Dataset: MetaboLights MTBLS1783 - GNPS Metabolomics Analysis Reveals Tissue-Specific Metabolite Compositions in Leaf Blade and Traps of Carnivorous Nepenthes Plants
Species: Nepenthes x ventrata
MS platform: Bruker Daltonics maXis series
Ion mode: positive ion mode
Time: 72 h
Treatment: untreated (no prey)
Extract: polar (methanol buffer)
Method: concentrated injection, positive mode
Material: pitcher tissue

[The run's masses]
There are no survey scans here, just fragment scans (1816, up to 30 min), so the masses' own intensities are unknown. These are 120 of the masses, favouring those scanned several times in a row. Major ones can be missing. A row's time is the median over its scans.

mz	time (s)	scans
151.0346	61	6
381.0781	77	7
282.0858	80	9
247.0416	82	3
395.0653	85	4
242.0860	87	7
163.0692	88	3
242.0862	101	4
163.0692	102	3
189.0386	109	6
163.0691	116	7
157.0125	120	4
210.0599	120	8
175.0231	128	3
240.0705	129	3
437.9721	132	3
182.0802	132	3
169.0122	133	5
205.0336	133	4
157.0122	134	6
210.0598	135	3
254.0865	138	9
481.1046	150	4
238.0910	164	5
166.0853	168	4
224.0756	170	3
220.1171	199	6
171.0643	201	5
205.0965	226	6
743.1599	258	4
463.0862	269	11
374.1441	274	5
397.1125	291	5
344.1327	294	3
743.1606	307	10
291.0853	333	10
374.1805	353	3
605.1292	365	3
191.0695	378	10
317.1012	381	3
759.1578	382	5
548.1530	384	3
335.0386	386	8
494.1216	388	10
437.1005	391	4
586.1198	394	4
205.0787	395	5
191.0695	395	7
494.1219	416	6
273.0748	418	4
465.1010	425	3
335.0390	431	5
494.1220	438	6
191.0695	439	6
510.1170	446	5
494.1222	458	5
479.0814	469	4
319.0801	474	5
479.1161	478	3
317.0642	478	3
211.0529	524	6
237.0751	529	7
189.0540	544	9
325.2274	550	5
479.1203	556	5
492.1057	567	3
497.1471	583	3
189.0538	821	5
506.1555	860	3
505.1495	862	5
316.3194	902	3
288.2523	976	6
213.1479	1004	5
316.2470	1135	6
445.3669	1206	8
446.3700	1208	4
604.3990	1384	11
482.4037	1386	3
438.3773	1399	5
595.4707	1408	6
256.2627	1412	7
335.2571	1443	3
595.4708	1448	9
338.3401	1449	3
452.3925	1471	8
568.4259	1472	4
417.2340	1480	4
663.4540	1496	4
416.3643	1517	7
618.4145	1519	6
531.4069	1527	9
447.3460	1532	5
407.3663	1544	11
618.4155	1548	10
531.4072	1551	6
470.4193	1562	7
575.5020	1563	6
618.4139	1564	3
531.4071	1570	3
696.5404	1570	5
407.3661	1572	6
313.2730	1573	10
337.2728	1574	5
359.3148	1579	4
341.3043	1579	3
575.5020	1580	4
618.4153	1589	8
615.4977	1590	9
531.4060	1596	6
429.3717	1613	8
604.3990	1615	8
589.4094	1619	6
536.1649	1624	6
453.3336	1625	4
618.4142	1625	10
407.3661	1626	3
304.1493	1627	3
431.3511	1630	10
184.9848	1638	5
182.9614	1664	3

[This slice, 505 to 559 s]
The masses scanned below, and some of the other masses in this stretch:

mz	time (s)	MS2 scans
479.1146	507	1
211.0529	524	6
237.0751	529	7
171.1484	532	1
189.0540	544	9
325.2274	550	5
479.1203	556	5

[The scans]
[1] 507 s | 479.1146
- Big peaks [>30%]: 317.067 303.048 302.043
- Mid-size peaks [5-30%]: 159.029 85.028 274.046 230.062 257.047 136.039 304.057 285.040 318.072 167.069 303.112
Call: The ion is C22H23O12+. Likely class: Flavonoids.
Peak formulas, by exact mass: 85.028: C4H5O2+; 159.029: C6H7O5+; 274.046: C14H10O6+•; 285.040: C15H9O6+; 302.043: C15H10O7+•; 317.067: C16H13O7+

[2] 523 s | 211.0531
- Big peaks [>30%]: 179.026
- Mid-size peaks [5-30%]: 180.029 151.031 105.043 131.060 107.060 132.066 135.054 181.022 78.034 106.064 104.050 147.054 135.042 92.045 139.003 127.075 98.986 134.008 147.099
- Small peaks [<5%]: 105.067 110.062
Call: Ion C9H11N2O2S+, likely [M+H]+ of C9H10N2O2S; structure open.
Peak formulas, by exact mass: 78.034: C5H4N+; 104.050: C7H6N+; 106.064: C7H8N+; 107.060: C6H7N2+; 131.060: C8H7N2+ (loss of CH4O2S); 135.054: C7H7N2O+ (loss of C2H4OS); 147.054: C8H7N2O+ (loss of CH4OS); 151.031: C7H7N2S+ (loss of C2H4O2); 179.026: C8H7N2OS+ (loss of CH4O)

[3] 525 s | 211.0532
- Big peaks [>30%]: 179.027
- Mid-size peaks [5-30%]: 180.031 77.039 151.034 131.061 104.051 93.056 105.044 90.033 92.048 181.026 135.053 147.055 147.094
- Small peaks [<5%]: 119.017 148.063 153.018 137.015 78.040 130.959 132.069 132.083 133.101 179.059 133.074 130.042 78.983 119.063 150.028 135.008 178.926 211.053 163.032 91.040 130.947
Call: Ion C9H11N2O2S+, likely [M+H]+ of C9H10N2O2S; structure open. A better scan would help confirm this.
Peak formulas, by exact mass: 77.039: C6H5+; 90.033: C6H4N+; 105.044: C6H5N2+; 131.061: C8H7N2+ (loss of CH4O2S); 147.055: C8H7N2O+ (loss of CH4OS); 179.027: C8H7N2OS+ (loss of CH4O); 211.053: C9H11N2O2S+ precursor

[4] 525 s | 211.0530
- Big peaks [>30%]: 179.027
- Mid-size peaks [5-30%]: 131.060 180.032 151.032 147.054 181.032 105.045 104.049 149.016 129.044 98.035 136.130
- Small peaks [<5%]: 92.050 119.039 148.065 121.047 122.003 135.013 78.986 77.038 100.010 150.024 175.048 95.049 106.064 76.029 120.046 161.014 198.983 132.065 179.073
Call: Ion C9H11N2O2S+, likely [M+H]+ of C9H10N2O2S; structure open.
Peak formulas, by exact mass: 92.050: C6H6N+; 104.049: C7H6N+; 105.045: C6H5N2+; 129.044: C8H5N2+; 131.060: C8H7N2+ (loss of CH4O2S); 147.054: C8H7N2O+ (loss of CH4OS); 151.032: C7H7N2S+ (loss of C2H4O2); 179.027: C8H7N2OS+ (loss of CH4O)

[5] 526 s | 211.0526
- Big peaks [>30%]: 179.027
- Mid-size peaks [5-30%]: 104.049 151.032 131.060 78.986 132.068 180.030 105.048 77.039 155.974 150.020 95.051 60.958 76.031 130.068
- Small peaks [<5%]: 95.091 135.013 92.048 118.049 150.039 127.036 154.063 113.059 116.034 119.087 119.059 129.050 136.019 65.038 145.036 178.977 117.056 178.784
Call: Ion C9H11N2O2S+, likely [M+H]+ of C9H10N2O2S; structure open.
Peak formulas, by exact mass: 77.039: C6H5+; 104.049: C7H6N+; 131.060: C8H7N2+ (loss of CH4O2S); 132.068: C8H8N2+•; 151.032: C7H7N2S+ (loss of C2H4O2); 179.027: C8H7N2OS+ (loss of CH4O)

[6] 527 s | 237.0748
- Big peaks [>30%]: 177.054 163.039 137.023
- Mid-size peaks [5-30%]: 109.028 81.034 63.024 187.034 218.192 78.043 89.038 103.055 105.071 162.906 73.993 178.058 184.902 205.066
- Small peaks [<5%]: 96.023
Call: Ion C12H13O5+, likely [M+H]+ of C12H12O5; structure open.
Peak formulas, by exact mass: 63.024: C5H3+; 81.034: C5H5O+; 89.038: C7H5+; 103.055: C8H7+; 109.028: C6H5O2+; 137.023: C7H5O3+; 163.039: C9H7O3+ (loss of C3H6O2); 177.054: C10H9O3+ (loss of C2H4O2)

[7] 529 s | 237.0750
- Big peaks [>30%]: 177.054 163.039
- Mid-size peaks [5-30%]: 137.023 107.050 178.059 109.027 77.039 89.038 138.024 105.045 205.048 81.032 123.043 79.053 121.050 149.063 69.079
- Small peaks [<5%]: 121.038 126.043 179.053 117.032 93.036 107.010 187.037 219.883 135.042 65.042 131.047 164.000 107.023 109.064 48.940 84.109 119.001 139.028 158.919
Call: Ion C12H13O5+, likely [M+H]+ of C12H12O5; structure open.
Peak formulas, by exact mass: 77.039: C6H5+; 79.053: C6H7+; 89.038: C7H5+; 107.050: C7H7O+; 121.050: C4H9O4+; 123.043: C7H7O2+; 137.023: C7H5O3+; 163.039: C9H7O3+ (loss of C3H6O2); 177.054: C10H9O3+ (loss of C2H4O2)

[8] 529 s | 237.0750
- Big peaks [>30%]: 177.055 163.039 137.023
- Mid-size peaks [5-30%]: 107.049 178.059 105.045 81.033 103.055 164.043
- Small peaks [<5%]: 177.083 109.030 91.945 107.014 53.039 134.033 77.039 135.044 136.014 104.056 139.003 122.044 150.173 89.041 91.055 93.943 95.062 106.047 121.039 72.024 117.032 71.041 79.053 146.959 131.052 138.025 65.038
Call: Ion C12H13O5+, likely [M+H]+ of C12H12O5; structure open.
Peak formulas, by exact mass: 81.033: C5H5O+; 103.055: C8H7+; 107.049: C7H7O+; 137.023: C7H5O3+; 163.039: C9H7O3+ (loss of C3H6O2); 177.055: C10H9O3+ (loss of C2H4O2)

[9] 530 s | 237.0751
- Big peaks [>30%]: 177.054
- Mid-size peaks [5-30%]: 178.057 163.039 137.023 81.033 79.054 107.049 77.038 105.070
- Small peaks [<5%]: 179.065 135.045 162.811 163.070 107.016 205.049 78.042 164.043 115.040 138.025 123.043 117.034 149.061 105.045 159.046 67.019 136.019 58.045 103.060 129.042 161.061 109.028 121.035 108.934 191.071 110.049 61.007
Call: Ion C12H13O5+, likely [M+H]+ of C12H12O5; structure open.
Peak formulas, by exact mass: 77.038: C6H5+; 79.054: C6H7+; 81.033: C5H5O+; 105.070: C8H9+; 107.049: C7H7O+; 137.023: C7H5O3+; 163.039: C9H7O3+ (loss of C3H6O2); 177.054: C10H9O3+ (loss of C2H4O2)

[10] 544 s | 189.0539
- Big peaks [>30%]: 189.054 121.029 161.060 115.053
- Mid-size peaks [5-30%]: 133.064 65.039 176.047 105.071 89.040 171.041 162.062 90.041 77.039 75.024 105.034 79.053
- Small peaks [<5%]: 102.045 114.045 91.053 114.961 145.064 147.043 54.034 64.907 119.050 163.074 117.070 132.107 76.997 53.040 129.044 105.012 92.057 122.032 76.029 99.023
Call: The ion is C11H9O3+. Likely class: Naphthalenes.
Peak formulas, by exact mass: 65.039: C5H5+; 77.039: C6H5+; 105.034: C7H5O+ (loss of C4H4O2); 115.053: C9H7+ (loss of C2H2O3); 117.070: C9H9+ (loss of C2O3); 119.050: C8H7O+ (loss of C3H2O2); 121.029: C7H5O2+ (loss of C4H4O); 133.064: C9H9O+ (loss of C2O2); 147.043: C9H7O2+ (loss of C2H2O); 161.060: C10H9O2+ (loss of CO); 176.047: C10H8O3+•; 189.054: C11H9O3+ precursor

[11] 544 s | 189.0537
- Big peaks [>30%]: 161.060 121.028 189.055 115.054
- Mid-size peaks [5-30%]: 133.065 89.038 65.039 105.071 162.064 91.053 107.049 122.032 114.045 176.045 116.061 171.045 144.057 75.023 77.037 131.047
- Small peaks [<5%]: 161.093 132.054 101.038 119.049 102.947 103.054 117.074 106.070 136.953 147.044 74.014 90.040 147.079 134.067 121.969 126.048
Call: [M+H]+ of C11H8O3. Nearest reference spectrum Plumbagin, CC1=CC(=O)c2c(O)cccc2C1=O; the fit is partial, so an isomer is as likely.
Peak formulas, by exact mass: 115.054: C9H7+ (loss of C2H2O3); 121.028: C7H5O2+ (loss of C4H4O); 133.065: C9H9O+ (loss of C2O2); 147.044: C9H7O2+ (loss of C2H2O); 161.060: C10H9O2+ (loss of CO); 189.055: C11H9O3+ precursor

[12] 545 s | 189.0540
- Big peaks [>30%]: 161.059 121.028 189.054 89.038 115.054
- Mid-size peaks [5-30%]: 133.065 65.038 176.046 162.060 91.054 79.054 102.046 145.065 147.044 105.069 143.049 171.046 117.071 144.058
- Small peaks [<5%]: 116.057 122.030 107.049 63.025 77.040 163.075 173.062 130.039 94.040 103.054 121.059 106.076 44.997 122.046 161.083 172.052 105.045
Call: The ion is C11H9O3+. Likely class: Naphthalenes.
Peak formulas, by exact mass: 65.038: C5H5+; 89.038: C7H5+; 91.054: C7H7+ (loss of C4H2O3); 103.054: C8H7+ (loss of C3H2O3); 105.069: C8H9+ (loss of C3O3); 107.049: C7H7O+ (loss of C4H2O2); 115.054: C9H7+ (loss of C2H2O3); 121.028: C7H5O2+ (loss of C4H4O); 133.065: C9H9O+ (loss of C2O2); 143.049: C10H7O+ (loss of CH2O2); 145.065: C10H9O+ (loss of CO2); 147.044: C9H7O2+ (loss of C2H2O); 161.059: C10H9O2+ (loss of CO); 176.046: C10H8O3+•; 189.054: C11H9O3+ precursor

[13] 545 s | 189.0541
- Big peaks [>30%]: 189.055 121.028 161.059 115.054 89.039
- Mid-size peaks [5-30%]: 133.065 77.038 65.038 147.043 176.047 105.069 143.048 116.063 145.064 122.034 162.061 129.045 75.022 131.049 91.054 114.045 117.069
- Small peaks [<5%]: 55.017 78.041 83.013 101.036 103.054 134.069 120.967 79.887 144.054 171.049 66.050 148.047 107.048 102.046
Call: The ion is C11H9O3+. Likely class: Naphthalenes.
Peak formulas, by exact mass: 55.017: C3H3O+; 65.038: C5H5+; 77.038: C6H5+; 83.013: C4H3O2+; 89.039: C7H5+; 91.054: C7H7+ (loss of C4H2O3); 103.054: C8H7+ (loss of C3H2O3); 105.069: C8H9+ (loss of C3O3); 115.054: C9H7+ (loss of C2H2O3); 116.063: C9H8+•; 121.028: C7H5O2+ (loss of C4H4O); 131.049: C9H7O+ (loss of C2H2O2); 133.065: C9H9O+ (loss of C2O2); 143.048: C10H7O+ (loss of CH2O2); 147.043: C9H7O2+ (loss of C2H2O); 161.059: C10H9O2+ (loss of CO); 176.047: C10H8O3+•; 189.055: C11H9O3+ precursor

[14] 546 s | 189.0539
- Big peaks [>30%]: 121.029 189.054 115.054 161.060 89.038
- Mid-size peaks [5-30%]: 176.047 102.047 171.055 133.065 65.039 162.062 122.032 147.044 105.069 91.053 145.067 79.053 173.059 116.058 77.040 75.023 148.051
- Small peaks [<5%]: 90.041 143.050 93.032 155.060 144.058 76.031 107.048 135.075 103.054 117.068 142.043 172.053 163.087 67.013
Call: The ion is C11H9O3+.
Peak formulas, by exact mass: 65.039: C5H5+; 89.038: C7H5+; 93.032: C6H5O+ (loss of C5H4O2); 102.047: C8H6+•; 105.069: C8H9+ (loss of C3O3); 115.054: C9H7+ (loss of C2H2O3); 121.029: C7H5O2+ (loss of C4H4O); 133.065: C9H9O+ (loss of C2O2); 147.044: C9H7O2+ (loss of C2H2O); 161.060: C10H9O2+ (loss of CO); 176.047: C10H8O3+•; 189.054: C11H9O3+ precursor

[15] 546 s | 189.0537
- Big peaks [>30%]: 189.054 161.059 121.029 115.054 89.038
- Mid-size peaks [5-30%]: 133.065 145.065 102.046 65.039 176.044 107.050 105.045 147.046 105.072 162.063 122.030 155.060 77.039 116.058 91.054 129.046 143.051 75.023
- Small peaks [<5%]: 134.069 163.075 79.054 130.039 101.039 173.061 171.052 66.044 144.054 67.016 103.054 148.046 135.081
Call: The ion is C11H9O3+.
Peak formulas, by exact mass: 65.039: C5H5+; 77.039: C6H5+; 89.038: C7H5+; 91.054: C7H7+ (loss of C4H2O3); 101.039: C8H5+ (loss of C3H4O3); 102.046: C8H6+•; 103.054: C8H7+ (loss of C3H2O3); 107.050: C7H7O+ (loss of C4H2O2); 115.054: C9H7+ (loss of C2H2O3); 121.029: C7H5O2+ (loss of C4H4O); 133.065: C9H9O+ (loss of C2O2); 145.065: C10H9O+ (loss of CO2); 161.059: C10H9O2+ (loss of CO); 189.054: C11H9O3+ precursor

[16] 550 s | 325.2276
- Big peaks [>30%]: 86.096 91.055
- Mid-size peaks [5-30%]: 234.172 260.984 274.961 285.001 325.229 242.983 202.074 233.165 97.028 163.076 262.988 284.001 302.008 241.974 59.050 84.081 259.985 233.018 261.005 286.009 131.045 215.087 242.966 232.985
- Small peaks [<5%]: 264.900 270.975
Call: The ion is C21H29N2O+. Likely class: Carboxylic acids and derivatives.
Peak formulas, by exact mass: 84.081: C5H10N+; 86.096: C5H12N+; 91.055: C7H7+; 233.165: C14H21N2O+ (loss of C7H8); 234.172: C14H22N2O+•; 325.229: C21H29N2O+ precursor

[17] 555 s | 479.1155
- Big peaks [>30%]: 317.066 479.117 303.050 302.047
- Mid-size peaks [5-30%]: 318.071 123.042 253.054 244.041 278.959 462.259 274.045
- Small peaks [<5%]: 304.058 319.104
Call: The ion is C22H23O12+. Likely class: Flavonoids.
Peak formulas, by exact mass: 253.054: C8H13O9+; 303.050: C15H11O7+; 317.066: C16H13O7+; 479.117: C22H23O12+ precursor

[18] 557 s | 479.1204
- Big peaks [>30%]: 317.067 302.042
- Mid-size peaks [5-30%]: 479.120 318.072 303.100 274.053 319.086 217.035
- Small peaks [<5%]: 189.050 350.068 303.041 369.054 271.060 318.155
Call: The ion is C22H23O12+. Likely class: Flavonoids.
Peak formulas, by exact mass: 217.035: C8H9O7+; 271.060: C15H11O5+; 302.042: C15H10O7+•; 303.100: C20H15O3+; 317.067: C16H13O7+; 479.120: C22H23O12+ precursor

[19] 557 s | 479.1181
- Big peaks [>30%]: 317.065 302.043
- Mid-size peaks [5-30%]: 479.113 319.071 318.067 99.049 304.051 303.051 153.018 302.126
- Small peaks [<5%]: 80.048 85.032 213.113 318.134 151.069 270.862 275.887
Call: The ion is C22H23O12+. Likely class: Flavonoids. A better scan would help confirm this.
Peak formulas, by exact mass: 153.018: C7H5O4+; 302.043: C15H10O7+•; 317.065: C16H13O7+; 479.113: C22H23O12+ precursor

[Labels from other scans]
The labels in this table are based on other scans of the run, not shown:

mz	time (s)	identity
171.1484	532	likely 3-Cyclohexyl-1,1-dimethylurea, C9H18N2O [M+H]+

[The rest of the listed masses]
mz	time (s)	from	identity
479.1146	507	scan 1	C22H23O12+
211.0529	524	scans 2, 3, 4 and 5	probably C9H10N2O2S [M+H]+
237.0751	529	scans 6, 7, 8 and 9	probably C12H12O5 [M+H]+
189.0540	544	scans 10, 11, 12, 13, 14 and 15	tentatively Plumbagin or an isomer, C11H8O3 [M+H]+
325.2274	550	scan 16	C21H29N2O+
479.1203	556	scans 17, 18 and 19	C22H23O12+